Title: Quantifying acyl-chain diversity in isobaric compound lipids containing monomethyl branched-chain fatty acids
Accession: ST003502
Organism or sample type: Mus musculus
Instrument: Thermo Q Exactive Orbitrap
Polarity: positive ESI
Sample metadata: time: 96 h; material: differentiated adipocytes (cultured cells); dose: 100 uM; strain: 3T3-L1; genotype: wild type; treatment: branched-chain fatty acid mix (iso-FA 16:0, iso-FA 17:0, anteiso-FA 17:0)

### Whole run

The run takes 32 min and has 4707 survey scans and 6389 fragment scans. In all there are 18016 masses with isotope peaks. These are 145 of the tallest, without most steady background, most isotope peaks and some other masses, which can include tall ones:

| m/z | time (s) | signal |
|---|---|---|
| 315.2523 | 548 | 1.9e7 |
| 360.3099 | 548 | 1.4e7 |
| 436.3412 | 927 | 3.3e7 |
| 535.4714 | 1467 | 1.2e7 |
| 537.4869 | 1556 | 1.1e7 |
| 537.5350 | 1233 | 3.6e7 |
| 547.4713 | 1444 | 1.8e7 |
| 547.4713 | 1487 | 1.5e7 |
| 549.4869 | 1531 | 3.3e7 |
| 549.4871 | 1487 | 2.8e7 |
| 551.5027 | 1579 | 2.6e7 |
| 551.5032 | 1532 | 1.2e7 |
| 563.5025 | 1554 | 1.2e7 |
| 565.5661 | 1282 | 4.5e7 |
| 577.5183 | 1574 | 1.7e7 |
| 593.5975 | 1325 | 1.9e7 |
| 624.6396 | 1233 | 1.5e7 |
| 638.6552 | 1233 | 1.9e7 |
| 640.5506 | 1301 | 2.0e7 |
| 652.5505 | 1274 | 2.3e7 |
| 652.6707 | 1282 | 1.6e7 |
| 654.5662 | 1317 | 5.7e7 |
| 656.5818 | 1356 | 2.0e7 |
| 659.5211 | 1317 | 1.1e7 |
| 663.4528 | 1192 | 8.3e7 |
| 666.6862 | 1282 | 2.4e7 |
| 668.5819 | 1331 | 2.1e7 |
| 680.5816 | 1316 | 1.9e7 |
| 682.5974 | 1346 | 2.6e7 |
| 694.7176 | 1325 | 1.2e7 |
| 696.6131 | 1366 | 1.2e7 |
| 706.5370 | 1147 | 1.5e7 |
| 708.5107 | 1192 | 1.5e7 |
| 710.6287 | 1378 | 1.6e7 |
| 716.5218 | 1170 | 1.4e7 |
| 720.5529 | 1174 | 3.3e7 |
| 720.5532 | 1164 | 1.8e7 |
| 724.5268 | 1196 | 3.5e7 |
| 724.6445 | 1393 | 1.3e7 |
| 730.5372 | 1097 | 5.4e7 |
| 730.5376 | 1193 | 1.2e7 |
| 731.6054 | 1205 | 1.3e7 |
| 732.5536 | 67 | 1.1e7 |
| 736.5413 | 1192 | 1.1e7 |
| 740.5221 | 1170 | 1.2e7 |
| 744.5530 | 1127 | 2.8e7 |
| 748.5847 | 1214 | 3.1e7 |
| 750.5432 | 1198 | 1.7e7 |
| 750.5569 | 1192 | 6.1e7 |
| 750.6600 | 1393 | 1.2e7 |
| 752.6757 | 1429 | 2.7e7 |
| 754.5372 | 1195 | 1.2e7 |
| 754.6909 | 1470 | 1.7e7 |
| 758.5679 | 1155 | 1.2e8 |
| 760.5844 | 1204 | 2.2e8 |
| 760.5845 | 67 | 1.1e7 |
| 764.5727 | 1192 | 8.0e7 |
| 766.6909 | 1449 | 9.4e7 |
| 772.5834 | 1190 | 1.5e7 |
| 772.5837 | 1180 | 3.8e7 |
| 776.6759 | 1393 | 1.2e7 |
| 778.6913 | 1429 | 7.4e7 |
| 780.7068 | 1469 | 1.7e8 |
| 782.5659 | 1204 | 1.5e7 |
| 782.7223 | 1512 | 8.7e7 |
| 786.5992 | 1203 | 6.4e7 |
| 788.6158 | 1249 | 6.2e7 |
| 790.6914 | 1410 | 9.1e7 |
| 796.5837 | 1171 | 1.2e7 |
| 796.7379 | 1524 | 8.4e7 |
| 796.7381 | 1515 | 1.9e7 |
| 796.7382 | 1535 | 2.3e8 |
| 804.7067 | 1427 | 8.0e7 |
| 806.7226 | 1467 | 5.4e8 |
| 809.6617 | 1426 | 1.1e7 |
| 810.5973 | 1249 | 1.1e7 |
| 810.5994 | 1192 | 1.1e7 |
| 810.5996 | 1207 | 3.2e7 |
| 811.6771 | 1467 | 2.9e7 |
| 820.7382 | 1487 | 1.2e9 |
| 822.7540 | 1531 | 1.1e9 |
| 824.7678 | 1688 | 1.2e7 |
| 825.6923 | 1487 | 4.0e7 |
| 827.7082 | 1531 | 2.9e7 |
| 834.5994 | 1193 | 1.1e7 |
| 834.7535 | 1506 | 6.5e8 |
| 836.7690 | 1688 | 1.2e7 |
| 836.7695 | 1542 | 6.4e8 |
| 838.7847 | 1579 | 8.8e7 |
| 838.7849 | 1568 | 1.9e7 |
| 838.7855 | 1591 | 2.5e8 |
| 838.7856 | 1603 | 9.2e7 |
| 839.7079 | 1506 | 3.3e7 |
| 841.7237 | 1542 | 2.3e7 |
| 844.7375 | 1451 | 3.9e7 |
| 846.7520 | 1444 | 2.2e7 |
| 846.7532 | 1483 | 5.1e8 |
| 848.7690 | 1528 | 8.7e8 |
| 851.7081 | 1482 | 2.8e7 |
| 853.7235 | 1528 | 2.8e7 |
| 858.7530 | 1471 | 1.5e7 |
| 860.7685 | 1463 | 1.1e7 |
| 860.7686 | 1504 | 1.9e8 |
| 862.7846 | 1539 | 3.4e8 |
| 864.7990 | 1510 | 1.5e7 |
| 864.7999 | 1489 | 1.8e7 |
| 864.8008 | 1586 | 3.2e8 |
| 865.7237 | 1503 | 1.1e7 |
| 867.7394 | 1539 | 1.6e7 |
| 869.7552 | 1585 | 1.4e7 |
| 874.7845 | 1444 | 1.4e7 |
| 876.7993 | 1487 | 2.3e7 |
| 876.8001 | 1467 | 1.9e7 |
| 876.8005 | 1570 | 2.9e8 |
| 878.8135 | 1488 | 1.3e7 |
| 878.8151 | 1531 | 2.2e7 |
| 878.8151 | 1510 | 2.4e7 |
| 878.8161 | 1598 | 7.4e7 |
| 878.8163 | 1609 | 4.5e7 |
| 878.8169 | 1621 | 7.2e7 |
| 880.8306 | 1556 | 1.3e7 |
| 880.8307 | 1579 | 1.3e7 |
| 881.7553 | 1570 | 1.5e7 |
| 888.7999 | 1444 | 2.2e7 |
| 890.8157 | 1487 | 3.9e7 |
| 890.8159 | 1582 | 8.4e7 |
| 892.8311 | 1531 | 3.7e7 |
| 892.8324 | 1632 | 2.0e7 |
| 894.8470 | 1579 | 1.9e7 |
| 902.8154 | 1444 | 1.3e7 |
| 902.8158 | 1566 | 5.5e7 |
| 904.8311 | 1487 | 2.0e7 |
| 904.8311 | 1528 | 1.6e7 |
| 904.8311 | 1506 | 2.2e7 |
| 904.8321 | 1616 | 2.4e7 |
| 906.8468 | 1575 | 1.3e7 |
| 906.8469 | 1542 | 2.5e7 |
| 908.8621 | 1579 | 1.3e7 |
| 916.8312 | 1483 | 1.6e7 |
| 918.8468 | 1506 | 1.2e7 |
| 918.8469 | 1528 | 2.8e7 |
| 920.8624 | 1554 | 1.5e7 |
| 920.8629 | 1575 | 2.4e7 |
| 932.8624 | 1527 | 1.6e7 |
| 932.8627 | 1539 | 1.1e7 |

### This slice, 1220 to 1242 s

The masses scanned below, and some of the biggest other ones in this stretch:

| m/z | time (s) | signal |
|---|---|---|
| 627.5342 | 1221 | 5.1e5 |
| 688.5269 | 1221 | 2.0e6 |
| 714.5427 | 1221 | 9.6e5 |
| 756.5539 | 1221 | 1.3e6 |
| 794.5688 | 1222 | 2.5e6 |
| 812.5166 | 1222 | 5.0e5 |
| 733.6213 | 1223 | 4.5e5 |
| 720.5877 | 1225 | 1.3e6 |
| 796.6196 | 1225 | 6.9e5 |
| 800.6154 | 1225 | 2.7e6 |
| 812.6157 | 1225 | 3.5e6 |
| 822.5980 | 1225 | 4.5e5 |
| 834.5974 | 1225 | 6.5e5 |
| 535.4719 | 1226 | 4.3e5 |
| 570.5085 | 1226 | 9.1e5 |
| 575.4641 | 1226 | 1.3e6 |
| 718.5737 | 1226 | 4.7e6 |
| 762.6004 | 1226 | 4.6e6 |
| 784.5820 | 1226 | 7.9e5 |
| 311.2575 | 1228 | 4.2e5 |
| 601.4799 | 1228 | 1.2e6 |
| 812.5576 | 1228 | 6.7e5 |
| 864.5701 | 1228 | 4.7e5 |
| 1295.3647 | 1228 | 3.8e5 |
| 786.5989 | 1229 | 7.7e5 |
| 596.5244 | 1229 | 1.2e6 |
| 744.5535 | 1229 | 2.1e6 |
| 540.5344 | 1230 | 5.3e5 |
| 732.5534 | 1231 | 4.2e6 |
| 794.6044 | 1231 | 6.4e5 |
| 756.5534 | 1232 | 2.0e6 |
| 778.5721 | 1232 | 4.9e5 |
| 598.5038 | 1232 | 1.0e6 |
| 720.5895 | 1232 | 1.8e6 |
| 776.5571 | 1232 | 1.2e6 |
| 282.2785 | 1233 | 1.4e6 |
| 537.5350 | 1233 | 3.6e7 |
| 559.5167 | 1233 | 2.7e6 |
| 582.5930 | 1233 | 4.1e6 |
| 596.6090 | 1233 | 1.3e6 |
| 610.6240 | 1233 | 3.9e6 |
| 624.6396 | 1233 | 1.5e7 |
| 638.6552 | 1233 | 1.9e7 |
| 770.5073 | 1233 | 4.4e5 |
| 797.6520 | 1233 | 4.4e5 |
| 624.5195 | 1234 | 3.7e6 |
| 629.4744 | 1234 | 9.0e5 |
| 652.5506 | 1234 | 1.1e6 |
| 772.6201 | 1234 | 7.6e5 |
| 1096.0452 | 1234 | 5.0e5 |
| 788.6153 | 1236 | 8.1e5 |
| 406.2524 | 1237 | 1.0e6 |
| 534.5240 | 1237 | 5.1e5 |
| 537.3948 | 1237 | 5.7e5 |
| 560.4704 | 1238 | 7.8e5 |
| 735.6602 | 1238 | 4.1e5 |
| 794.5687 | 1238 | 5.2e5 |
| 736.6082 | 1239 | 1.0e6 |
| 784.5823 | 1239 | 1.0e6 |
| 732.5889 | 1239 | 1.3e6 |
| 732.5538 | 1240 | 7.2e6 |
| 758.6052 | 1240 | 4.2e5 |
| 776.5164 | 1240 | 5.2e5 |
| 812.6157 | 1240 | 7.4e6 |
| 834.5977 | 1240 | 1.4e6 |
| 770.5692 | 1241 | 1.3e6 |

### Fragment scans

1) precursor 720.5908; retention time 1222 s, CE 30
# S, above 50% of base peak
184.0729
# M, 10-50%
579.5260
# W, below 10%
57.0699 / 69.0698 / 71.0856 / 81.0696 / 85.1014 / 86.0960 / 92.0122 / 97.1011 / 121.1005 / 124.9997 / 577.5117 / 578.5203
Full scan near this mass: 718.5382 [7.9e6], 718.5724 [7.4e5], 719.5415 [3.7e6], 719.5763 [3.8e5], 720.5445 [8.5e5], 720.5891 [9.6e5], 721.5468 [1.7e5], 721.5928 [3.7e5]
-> ether phosphatidylcholine; PC O-32:0; C40H82NO7P; [M+H]+. Only the total of carbons and double bonds is known.
Annotated peaks: 184.0729 = C5H15NO4P+ | 86.0960 = C5H12N+

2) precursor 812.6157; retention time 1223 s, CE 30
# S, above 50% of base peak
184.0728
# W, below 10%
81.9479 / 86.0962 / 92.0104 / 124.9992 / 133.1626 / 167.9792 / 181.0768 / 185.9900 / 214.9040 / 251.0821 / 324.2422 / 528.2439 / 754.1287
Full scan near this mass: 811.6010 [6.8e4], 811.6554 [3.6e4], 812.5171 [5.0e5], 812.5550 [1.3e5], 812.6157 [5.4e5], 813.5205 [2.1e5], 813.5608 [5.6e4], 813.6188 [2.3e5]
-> [M+H]+ of PC 38:3, C46H86NO8P. (p = 0.94).
Annotated peaks: 184.0728 = C5H15NO4P+ | 86.0962 = C5H12N+

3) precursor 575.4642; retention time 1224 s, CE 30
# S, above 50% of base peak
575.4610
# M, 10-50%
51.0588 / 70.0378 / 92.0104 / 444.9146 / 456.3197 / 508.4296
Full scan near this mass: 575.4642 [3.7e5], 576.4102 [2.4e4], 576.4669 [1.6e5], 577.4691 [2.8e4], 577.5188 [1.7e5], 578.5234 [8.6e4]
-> The ion is C34H64NaO5+. This ion alone may not settle the call.

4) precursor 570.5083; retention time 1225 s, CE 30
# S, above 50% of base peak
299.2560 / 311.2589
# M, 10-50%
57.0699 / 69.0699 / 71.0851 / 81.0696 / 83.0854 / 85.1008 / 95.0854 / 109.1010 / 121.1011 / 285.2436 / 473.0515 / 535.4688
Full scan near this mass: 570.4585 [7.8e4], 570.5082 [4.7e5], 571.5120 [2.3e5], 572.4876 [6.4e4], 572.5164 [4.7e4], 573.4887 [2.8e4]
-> Fragments are those of a diacylglycerol. Mass fits DG 15:0_16:1, C34H64O5, as [M+NH4]+.
Annotated peaks: 285.2436 = C20H31N+• | 121.1011 = C9H13+ | 109.1010 = C8H13+ | 95.0854 = C7H11+ | 85.1008 = C6H13+ | 83.0854 = C6H11+ | 81.0696 = C6H9+ | 71.0851 = C5H11+ | 69.0699 = C5H9+ | 57.0699 = C4H9+

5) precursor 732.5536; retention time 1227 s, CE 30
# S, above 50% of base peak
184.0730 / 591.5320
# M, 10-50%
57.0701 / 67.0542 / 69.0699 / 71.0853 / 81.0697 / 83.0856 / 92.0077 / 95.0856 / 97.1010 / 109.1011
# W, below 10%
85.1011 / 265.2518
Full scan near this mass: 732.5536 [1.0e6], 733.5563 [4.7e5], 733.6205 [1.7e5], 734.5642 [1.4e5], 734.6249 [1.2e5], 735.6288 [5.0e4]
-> The ion is C40H79NO8P+. (p = 1.00). Likely class: Glycerophospholipids.
Annotated peaks: 591.5320 = C38H71O4+ | 265.2518 = C18H33O+ | 184.0730 = C5H15NO4P+ | 109.1011 = C8H13+ | 97.1010 = C7H13+ | 95.0856 = C7H11+ | 85.1011 = C6H13+ | 83.0856 = C6H11+ | 81.0697 = C6H9+ | 71.0853 = C5H11+ | 69.0699 = C5H9+ | 67.0542 = C5H7+ | 57.0701 = C4H9+

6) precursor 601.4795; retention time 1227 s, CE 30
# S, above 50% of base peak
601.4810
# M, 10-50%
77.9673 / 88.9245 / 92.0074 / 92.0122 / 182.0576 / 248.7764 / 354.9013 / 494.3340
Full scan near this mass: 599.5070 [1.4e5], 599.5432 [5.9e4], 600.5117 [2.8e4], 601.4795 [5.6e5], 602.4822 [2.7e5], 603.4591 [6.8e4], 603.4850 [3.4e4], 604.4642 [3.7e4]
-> The ion is C36H66NaO5+. This ion alone may not settle the call.

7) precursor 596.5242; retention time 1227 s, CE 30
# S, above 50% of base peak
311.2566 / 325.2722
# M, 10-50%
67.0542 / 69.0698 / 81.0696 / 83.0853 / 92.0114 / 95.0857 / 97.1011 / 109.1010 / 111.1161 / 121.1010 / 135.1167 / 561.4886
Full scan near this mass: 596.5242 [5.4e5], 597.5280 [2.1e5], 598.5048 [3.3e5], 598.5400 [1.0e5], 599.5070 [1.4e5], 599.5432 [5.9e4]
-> [M+NH4]+ of DG 16:1_17:1, C36H66O5 (rule-based lipid annotation). Double-bond positions are not determined.
Annotated peaks: 325.2722 = C20H37O3+ | 311.2566 = C19H35O3+ | 135.1167 = C10H15+ | 121.1010 = C9H13+ | 111.1161 = C8H15+ | 109.1010 = C8H13+ | 97.1011 = C7H13+ | 95.0857 = C7H11+ | 83.0853 = C6H11+ | 81.0696 = C6H9+ | 69.0698 = C5H9+ | 67.0542 = C5H7+

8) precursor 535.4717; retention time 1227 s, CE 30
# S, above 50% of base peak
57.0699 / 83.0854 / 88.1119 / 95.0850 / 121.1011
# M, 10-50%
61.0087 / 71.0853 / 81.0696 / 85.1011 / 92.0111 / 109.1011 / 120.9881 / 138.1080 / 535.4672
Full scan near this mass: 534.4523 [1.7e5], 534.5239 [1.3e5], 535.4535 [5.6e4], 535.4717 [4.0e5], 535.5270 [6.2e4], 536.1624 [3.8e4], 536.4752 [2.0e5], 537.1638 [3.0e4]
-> Tentative composition C34H63O4+.
Annotated peaks: 535.4672 = C34H63O4+ (precursor) | 121.1011 = C9H13+ | 109.1011 = C8H13+ | 95.0850 = C7H11+ | 85.1011 = C6H13+ | 83.0854 = C6H11+ | 81.0696 = C6H9+ | 71.0853 = C5H11+ | 57.0699 = C4H9+

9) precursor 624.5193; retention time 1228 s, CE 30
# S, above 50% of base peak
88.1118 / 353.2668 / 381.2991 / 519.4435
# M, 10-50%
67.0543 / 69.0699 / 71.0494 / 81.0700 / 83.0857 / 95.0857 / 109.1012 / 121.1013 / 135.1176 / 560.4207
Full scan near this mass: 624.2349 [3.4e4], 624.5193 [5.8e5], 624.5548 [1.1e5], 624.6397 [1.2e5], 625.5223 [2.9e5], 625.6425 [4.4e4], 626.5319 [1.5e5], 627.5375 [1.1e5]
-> The ion is C37H70NO6+. (p = 0.93). Likely class: Glycerolipids.
Annotated peaks: 519.4435 = C36H57NO+• | 381.2991 = C23H41O4+ | 353.2668 = C21H37O4+ | 121.1013 = C9H13+ | 109.1012 = C8H13+ | 95.0857 = C7H11+ | 83.0857 = C6H11+ | 81.0700 = C6H9+ | 71.0494 = C4H7O+ | 69.0699 = C5H9+ | 67.0543 = C5H7+

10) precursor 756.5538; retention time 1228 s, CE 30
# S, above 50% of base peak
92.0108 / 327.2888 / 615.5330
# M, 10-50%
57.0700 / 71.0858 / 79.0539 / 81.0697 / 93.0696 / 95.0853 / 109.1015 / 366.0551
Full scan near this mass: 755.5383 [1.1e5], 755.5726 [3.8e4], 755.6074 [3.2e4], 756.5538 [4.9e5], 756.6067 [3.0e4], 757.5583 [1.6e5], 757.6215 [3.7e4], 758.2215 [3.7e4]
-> [M+H]+ of PE 37:3, C42H78NO8P (rule-based lipid annotation).
Annotated peaks: 615.5330 = C40H71O4+ | 327.2888 = C20H39O3+ | 109.1015 = C8H13+ | 95.0853 = C7H11+ | 93.0696 = C7H9+ | 81.0697 = C6H9+ | 79.0539 = C6H7+ | 71.0858 = C5H11+ | 57.0700 = C4H9+

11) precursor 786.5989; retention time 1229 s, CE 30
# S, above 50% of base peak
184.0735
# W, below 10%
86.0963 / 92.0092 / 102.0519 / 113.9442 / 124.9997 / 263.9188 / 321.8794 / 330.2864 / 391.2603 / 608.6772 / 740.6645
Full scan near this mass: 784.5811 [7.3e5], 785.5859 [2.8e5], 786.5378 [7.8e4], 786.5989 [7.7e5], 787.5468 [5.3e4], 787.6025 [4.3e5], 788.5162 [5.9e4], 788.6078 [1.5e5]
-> PC 36:2, C44H84NO8P, [M+H]+; phosphatidylcholine by its class-specific fragments.
Annotated peaks: 184.0735 = C5H15NO4P+ | 86.0963 = C5H12N+

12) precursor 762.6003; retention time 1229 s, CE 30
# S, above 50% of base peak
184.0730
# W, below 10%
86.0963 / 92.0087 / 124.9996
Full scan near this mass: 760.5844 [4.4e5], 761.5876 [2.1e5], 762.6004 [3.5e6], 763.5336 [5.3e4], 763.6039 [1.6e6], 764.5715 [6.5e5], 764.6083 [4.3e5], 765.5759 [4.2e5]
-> [M+H]+ of PC 34:0, C42H84NO8P. (p = 0.93).
Annotated peaks: 184.0730 = C5H15NO4P+ | 86.0963 = C5H12N+

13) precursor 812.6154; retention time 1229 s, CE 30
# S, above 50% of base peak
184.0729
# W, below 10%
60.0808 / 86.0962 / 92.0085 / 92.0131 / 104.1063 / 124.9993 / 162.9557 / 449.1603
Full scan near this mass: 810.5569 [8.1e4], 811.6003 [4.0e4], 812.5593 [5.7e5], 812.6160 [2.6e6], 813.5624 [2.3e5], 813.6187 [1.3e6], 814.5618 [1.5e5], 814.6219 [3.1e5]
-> [M+H]+ of PC 38:3, C46H86NO8P (rule-based lipid annotation). Only the total of carbons and double bonds is known.
Annotated peaks: 184.0729 = C5H15NO4P+ | 86.0962 = C5H12N+

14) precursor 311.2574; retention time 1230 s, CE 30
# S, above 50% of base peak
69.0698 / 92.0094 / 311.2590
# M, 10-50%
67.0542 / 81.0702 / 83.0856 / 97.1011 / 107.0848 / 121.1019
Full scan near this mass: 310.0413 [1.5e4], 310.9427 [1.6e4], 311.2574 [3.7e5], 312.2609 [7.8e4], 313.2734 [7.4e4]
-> A weak lead: MG 16:1, C19H36O4, [M+H-H2O]+. (p = 0.54).
Annotated peaks: 311.2590 = C19H35O3+ (precursor) | 107.0848 = C8H11+ | 97.1011 = C7H13+ | 83.0856 = C6H11+ | 81.0702 = C6H9+ | 69.0698 = C5H9+ | 67.0542 = C5H7+

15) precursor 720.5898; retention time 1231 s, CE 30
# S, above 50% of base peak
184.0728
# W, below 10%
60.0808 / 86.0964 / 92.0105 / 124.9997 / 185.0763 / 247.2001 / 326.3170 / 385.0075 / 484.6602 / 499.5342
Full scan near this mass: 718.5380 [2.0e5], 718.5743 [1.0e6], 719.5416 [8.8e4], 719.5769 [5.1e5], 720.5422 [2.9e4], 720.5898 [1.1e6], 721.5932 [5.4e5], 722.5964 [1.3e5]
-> Level 3: PC O-32:0 | C40H82NO7P | [M+H]+.
Annotated peaks: 184.0728 = C5H15NO4P+ | 86.0964 = C5H12N+

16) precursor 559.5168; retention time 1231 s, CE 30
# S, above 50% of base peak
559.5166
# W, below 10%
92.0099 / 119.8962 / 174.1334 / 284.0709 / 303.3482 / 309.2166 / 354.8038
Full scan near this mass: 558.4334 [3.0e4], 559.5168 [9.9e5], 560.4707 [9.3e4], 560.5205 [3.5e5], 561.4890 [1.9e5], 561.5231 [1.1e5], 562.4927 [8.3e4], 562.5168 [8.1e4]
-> The ion is C34H68N2NaO2+. This ion alone may not settle the call.

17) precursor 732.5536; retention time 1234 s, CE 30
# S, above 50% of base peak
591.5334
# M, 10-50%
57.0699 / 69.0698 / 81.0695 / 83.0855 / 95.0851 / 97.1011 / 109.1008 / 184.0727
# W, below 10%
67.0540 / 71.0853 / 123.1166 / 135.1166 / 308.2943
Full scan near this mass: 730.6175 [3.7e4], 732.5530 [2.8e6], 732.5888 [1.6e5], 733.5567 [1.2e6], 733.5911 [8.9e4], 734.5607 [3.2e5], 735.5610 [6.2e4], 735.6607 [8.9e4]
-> The ion is C40H79NO8P+. (p = 1.00). Likely class: Glycerophospholipids.
Annotated peaks: 591.5334 = C38H71O4+ | 308.2943 = C20H38NO+ | 184.0727 = C5H15NO4P+ | 135.1166 = C10H15+ | 123.1166 = C9H15+ | 109.1008 = C8H13+ | 97.1011 = C7H13+ | 95.0851 = C7H11+ | 83.0855 = C6H11+ | 81.0695 = C6H9+ | 71.0853 = C5H11+ | 69.0698 = C5H9+ | 67.0540 = C5H7+ | 57.0699 = C4H9+

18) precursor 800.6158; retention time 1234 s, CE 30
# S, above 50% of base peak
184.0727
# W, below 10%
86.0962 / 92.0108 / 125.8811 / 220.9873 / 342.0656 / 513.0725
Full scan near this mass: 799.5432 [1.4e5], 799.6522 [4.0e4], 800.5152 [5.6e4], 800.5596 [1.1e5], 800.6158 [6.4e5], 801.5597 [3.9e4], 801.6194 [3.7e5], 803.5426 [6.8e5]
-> The ion is C45H87NO8P+. (p = 0.98). Likely class: Glycerophospholipids.
Annotated peaks: 184.0727 = C5H15NO4P+ | 86.0962 = C5H12N+

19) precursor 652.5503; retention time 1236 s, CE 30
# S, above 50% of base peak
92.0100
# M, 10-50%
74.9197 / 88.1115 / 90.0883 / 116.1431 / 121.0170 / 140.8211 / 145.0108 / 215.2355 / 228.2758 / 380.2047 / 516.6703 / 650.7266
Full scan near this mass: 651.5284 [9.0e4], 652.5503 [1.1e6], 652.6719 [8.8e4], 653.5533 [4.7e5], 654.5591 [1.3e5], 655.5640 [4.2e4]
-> Formula candidates: C39H74NO6+, score 0.40. Small ions: 116.1431 C7H18N+, 88.1115 C5H14N+.

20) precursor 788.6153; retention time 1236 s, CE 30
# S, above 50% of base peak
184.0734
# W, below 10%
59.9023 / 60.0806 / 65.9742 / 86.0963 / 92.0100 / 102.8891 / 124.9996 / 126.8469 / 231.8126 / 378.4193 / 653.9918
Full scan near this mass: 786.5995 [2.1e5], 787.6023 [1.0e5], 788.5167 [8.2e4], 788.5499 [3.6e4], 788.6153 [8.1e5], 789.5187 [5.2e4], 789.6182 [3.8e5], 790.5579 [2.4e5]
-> phosphatidylcholine; PC 36:1; C44H86NO8P; [M+H]+. Sum composition; the individual chains are not resolved.
Annotated peaks: 184.0734 = C5H15NO4P+ | 86.0963 = C5H12N+

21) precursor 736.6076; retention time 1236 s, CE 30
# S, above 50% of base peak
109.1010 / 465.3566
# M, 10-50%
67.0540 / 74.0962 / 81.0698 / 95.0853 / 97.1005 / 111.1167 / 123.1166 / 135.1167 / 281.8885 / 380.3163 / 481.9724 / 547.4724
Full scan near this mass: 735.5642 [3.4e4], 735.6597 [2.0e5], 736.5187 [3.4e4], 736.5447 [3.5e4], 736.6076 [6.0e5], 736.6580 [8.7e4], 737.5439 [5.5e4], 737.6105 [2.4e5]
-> The ion is C44H82NO7+. (p = 0.93). Likely class: Glycerolipids.
Annotated peaks: 547.4724 = C35H63O4+ | 465.3566 = C28H49O5+ | 380.3163 = C23H42NO3+ | 135.1167 = C10H15+ | 123.1166 = C9H15+ | 111.1167 = C8H15+ | 109.1010 = C8H13+ | 97.1005 = C7H13+ | 95.0853 = C7H11+ | 81.0698 = C6H9+ | 67.0540 = C5H7+

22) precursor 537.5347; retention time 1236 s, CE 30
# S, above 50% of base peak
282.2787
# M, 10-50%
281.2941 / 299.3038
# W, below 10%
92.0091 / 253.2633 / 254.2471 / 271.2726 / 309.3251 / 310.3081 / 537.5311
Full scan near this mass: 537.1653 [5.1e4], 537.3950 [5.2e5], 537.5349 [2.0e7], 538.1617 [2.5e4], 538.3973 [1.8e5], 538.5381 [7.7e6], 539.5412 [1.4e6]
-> Elutes with scan 16, and the two masses fit one molecule, C34H68N2O2, as [M+Na]+ there and [M+H]+ here. Tentatively N-[2-(hexadecanoylamino)ethyl]hexadecanamide, CCCCCCCCCCCCCCCC(=O)NCCNC(=O)CCCCCCCCCCCCCCC or a related isomer (C34H68N2O2, [M+H]+). (p = 0.57). Likely class: Fatty Acyls.
Annotated peaks: 537.5311 = C34H69N2O2+ (precursor) | 282.2787 = C18H36NO+ | 281.2941 = C18H37N2+ | 254.2471 = C16H32NO+

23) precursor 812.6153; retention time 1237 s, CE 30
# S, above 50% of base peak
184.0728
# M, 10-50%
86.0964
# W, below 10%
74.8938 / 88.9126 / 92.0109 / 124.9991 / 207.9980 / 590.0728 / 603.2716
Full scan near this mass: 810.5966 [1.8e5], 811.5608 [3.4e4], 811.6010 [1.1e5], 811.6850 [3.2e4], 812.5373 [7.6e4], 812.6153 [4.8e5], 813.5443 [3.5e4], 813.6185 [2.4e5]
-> Lipid: PC 38:3 (C46H86NO8P, [M+H]+). Sum composition; the individual chains are not resolved.
Annotated peaks: 184.0728 = C5H15NO4P+ | 86.0964 = C5H12N+

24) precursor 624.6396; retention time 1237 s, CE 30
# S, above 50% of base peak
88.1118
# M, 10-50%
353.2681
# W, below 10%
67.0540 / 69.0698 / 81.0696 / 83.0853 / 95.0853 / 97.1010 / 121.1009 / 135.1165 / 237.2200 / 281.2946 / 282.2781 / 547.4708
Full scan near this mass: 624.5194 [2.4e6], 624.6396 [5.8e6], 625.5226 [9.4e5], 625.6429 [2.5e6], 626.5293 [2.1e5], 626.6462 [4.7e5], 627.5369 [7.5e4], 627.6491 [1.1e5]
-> Formula candidates: C39H82N3O2+, score 0.51. Small ions: 88.1118 C5H14N+.

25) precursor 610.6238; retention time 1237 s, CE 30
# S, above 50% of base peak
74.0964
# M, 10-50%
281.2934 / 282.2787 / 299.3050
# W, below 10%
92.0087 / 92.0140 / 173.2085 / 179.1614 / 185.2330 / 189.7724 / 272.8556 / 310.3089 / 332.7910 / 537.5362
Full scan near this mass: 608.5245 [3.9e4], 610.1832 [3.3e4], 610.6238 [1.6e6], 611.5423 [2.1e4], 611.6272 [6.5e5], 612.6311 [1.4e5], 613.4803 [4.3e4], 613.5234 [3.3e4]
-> Formula candidates: C38H80N3O2+, score 0.70. If right, neutral C38H79N3O2, [M+H]+. Under C38H80N3O2+: assigned product ions: 299.3050 C18H39N2O+, 282.2787 C18H36NO+, 74.0964 C4H12N+.

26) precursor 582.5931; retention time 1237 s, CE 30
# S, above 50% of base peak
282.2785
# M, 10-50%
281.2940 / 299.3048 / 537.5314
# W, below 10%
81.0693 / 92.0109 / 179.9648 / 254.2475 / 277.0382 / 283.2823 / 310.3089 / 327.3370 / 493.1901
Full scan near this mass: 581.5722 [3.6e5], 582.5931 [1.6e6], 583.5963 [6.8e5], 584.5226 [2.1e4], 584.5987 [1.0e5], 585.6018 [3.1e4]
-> Tentatively N-[2-(hexadecanoylamino)ethyl]octadecanamide, CCCCCCCCCCCCCCCCCC(=O)NCCNC(=O)CCCCCCCCCCCCCCC or a related isomer (C36H72N2O2, [M+NH4]+). (p = 0.64).
Annotated peaks: 327.3370 = C20H43N2O+ | 310.3089 = C20H40NO+ | 299.3048 = C18H39N2O+ | 282.2785 = C18H36NO+ | 281.2940 = C18H37N2+ | 254.2475 = C16H32NO+

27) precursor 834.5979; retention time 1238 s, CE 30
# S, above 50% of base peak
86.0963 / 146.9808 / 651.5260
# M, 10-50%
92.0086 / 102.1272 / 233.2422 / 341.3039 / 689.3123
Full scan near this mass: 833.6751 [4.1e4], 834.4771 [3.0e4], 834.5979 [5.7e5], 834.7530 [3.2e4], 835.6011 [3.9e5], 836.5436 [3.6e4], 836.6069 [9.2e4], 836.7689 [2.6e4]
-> Elutes with scan 23, and the two masses fit one molecule, C46H86NO8P, as [M+H]+ there and [M+Na]+ here. That would make the ion C46H86NNaO8P+.
Annotated peaks: 341.3039 = C21H41O3+ | 146.9808 = C2H5NaO4P+ | 102.1272 = C6H16N+ | 86.0963 = C5H12N+

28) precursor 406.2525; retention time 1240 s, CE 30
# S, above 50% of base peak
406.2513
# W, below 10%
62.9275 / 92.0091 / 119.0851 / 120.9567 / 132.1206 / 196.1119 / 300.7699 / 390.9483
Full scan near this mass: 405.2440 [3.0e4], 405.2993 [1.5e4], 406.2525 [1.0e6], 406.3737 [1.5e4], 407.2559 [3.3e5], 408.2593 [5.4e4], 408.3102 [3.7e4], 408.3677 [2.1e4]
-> Tentative composition C30H32N+.

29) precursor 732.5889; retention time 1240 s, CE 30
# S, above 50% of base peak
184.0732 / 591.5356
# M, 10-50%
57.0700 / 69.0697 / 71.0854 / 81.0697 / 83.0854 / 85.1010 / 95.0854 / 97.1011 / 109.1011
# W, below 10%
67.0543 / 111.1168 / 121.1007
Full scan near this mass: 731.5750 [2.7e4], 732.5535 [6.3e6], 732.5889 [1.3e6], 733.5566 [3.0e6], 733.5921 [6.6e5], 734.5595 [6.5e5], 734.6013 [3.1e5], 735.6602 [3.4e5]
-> Ion C41H83NO7P+, likely [M+H]+ of C41H82NO7P; structure open. (p = 0.71) The spectrum may be mixed.
Annotated peaks: 184.0732 = C5H15NO4P+ | 121.1007 = C9H13+ | 111.1168 = C8H15+ | 109.1011 = C8H13+ | 97.1011 = C7H13+ | 95.0854 = C7H11+ | 85.1010 = C6H13+ | 83.0854 = C6H11+ | 81.0697 = C6H9+ | 71.0854 = C5H11+ | 69.0697 = C5H9+ | 67.0543 = C5H7+ | 57.0700 = C4H9+

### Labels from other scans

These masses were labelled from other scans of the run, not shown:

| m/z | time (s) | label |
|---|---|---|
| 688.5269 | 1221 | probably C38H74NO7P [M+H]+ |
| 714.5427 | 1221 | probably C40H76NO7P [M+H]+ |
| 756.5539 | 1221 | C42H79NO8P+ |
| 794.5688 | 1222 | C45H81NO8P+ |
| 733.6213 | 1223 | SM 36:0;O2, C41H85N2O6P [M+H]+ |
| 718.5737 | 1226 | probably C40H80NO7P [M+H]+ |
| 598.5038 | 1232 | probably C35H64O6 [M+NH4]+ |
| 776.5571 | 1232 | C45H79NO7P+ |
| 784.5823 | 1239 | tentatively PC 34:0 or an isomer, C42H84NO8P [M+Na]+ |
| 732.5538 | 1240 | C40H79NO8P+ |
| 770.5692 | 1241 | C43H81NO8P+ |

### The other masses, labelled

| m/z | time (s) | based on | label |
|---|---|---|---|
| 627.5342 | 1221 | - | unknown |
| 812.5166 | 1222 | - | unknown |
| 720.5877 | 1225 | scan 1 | PC O-32:0, C40H82NO7P [M+H]+ |
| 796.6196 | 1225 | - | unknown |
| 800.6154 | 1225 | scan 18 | C45H87NO8P+ |
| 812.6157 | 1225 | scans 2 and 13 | PC 38:3, C46H86NO8P [M+H]+ |
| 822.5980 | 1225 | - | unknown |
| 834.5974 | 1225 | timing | probably [M+Na]+ of the molecule that gives 812.6157 (PC 38:3) |
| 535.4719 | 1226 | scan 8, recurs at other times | tentatively C34H63O4+ (perhaps background, or a peak's tail) |
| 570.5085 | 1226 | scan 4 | DG 15:0_16:1, C34H64O5 [M+NH4]+ |
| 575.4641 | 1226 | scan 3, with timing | probably [M+Na]+ of the molecule that gives 570.5085 (DG 15:0_16:1) |
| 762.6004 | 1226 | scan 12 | PC 34:0, C42H84NO8P [M+H]+ |
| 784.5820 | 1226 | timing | probably [M+Na]+ of the molecule that gives 762.6004 (PC 34:0) |
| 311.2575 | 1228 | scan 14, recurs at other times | tentatively MG 16:1, C19H36O4 [M+H-H2O]+ (perhaps background, or a peak's tail) |
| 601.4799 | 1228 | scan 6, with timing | probably [M+Na]+ of the molecule that gives 596.5244 (DG 16:1_17:1) |
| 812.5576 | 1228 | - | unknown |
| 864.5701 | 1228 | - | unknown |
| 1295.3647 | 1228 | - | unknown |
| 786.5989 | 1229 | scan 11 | PC 36:2, C44H84NO8P [M+H]+ |
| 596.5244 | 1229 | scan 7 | DG 16:1_17:1, C36H66O5 [M+NH4]+ |
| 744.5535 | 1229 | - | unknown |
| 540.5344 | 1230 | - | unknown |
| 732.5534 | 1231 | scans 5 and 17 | C40H79NO8P+ |
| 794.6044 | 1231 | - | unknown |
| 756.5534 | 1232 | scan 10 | PE 37:3, C42H78NO8P [M+H]+ |
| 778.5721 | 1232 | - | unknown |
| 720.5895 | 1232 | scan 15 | PC O-32:0, C40H82NO7P [M+H]+ |
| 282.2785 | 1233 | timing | probably an in-source fragment of the molecule that gives 537.5350 (tentatively N-[2-(hexadecanoylamino)ethyl]hexadecanamide or an isomer), usually a lab contaminant |
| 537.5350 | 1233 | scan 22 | tentatively N-[2-(hexadecanoylamino)ethyl]hexadecanamide or an isomer, C34H68N2O2 [M+H]+, usually a lab contaminant |
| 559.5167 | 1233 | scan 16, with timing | probably [M+Na]+ of the molecule that gives 537.5350 (tentatively N-[2-(hexadecanoylamino)ethyl]hexadecanamide or an isomer), usually a lab contaminant |
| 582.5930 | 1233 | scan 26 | tentatively N-[2-(hexadecanoylamino)ethyl]octadecanamide or an isomer, C36H72N2O2 [M+NH4]+, usually a lab contaminant |
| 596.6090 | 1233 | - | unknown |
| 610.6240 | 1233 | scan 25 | unknown |
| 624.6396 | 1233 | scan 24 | unknown |
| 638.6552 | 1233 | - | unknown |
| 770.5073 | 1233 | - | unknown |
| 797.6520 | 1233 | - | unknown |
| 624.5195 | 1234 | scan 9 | C37H70NO6+ |
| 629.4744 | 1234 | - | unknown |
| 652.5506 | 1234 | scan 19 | unknown |
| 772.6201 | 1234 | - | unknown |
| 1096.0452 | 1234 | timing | probably [2M+Na]+ of the molecule that gives 537.5350 (tentatively N-[2-(hexadecanoylamino)ethyl]hexadecanamide or an isomer), usually a lab contaminant |
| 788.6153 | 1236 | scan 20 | PC 36:1, C44H86NO8P [M+H]+ |
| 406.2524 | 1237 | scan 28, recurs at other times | tentatively C30H32N+ (perhaps background, or a peak's tail) |
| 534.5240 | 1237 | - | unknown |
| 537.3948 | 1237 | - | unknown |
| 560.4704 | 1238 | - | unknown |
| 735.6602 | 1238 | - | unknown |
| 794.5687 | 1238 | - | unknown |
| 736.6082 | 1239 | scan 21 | C44H82NO7+ |
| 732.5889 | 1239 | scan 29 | probably C41H82NO7P [M+H]+ (the spectrum may be mixed) |
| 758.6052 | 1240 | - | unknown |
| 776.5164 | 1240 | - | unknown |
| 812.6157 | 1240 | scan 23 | PC 38:3, C46H86NO8P [M+H]+ |
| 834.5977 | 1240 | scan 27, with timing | probably [M+Na]+ of the molecule that gives 812.6157 (PC 38:3) |

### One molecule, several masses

- At 1225 s, 2 masses probably come from one molecule, PC 38:3 (C46H86NO8P): 812.6157 [M+H]+ and 834.5974 [M+Na]+.
- At 1226 s, 2 masses probably come from one molecule, PC 34:0 (C42H84NO8P): 762.6004 [M+H]+ and 784.5820 [M+Na]+.
- At 1226 s, 2 masses probably come from one molecule, DG 15:0_16:1 (C34H64O5): 570.5085 [M+NH4]+ and 575.4641 [M+Na]+.
- At 1229 s, 2 masses probably come from one molecule, DG 16:1_17:1 (C36H66O5): 596.5244 [M+NH4]+ and 601.4799 [M+Na]+.
- At 1233 s, 4 masses probably come from one molecule, tentatively N-[2-(hexadecanoylamino)ethyl]hexadecanamide or an isomer (C34H68N2O2), usually a lab contaminant: 537.5350 [M+H]+, 559.5167 [M+Na]+, 1096.0452 [2M+Na]+ and 282.2785 fragment.
- At 1240 s, 2 masses probably come from one molecule, PC 38:3 (C46H86NO8P): 812.6157 [M+H]+ and 834.5977 [M+Na]+.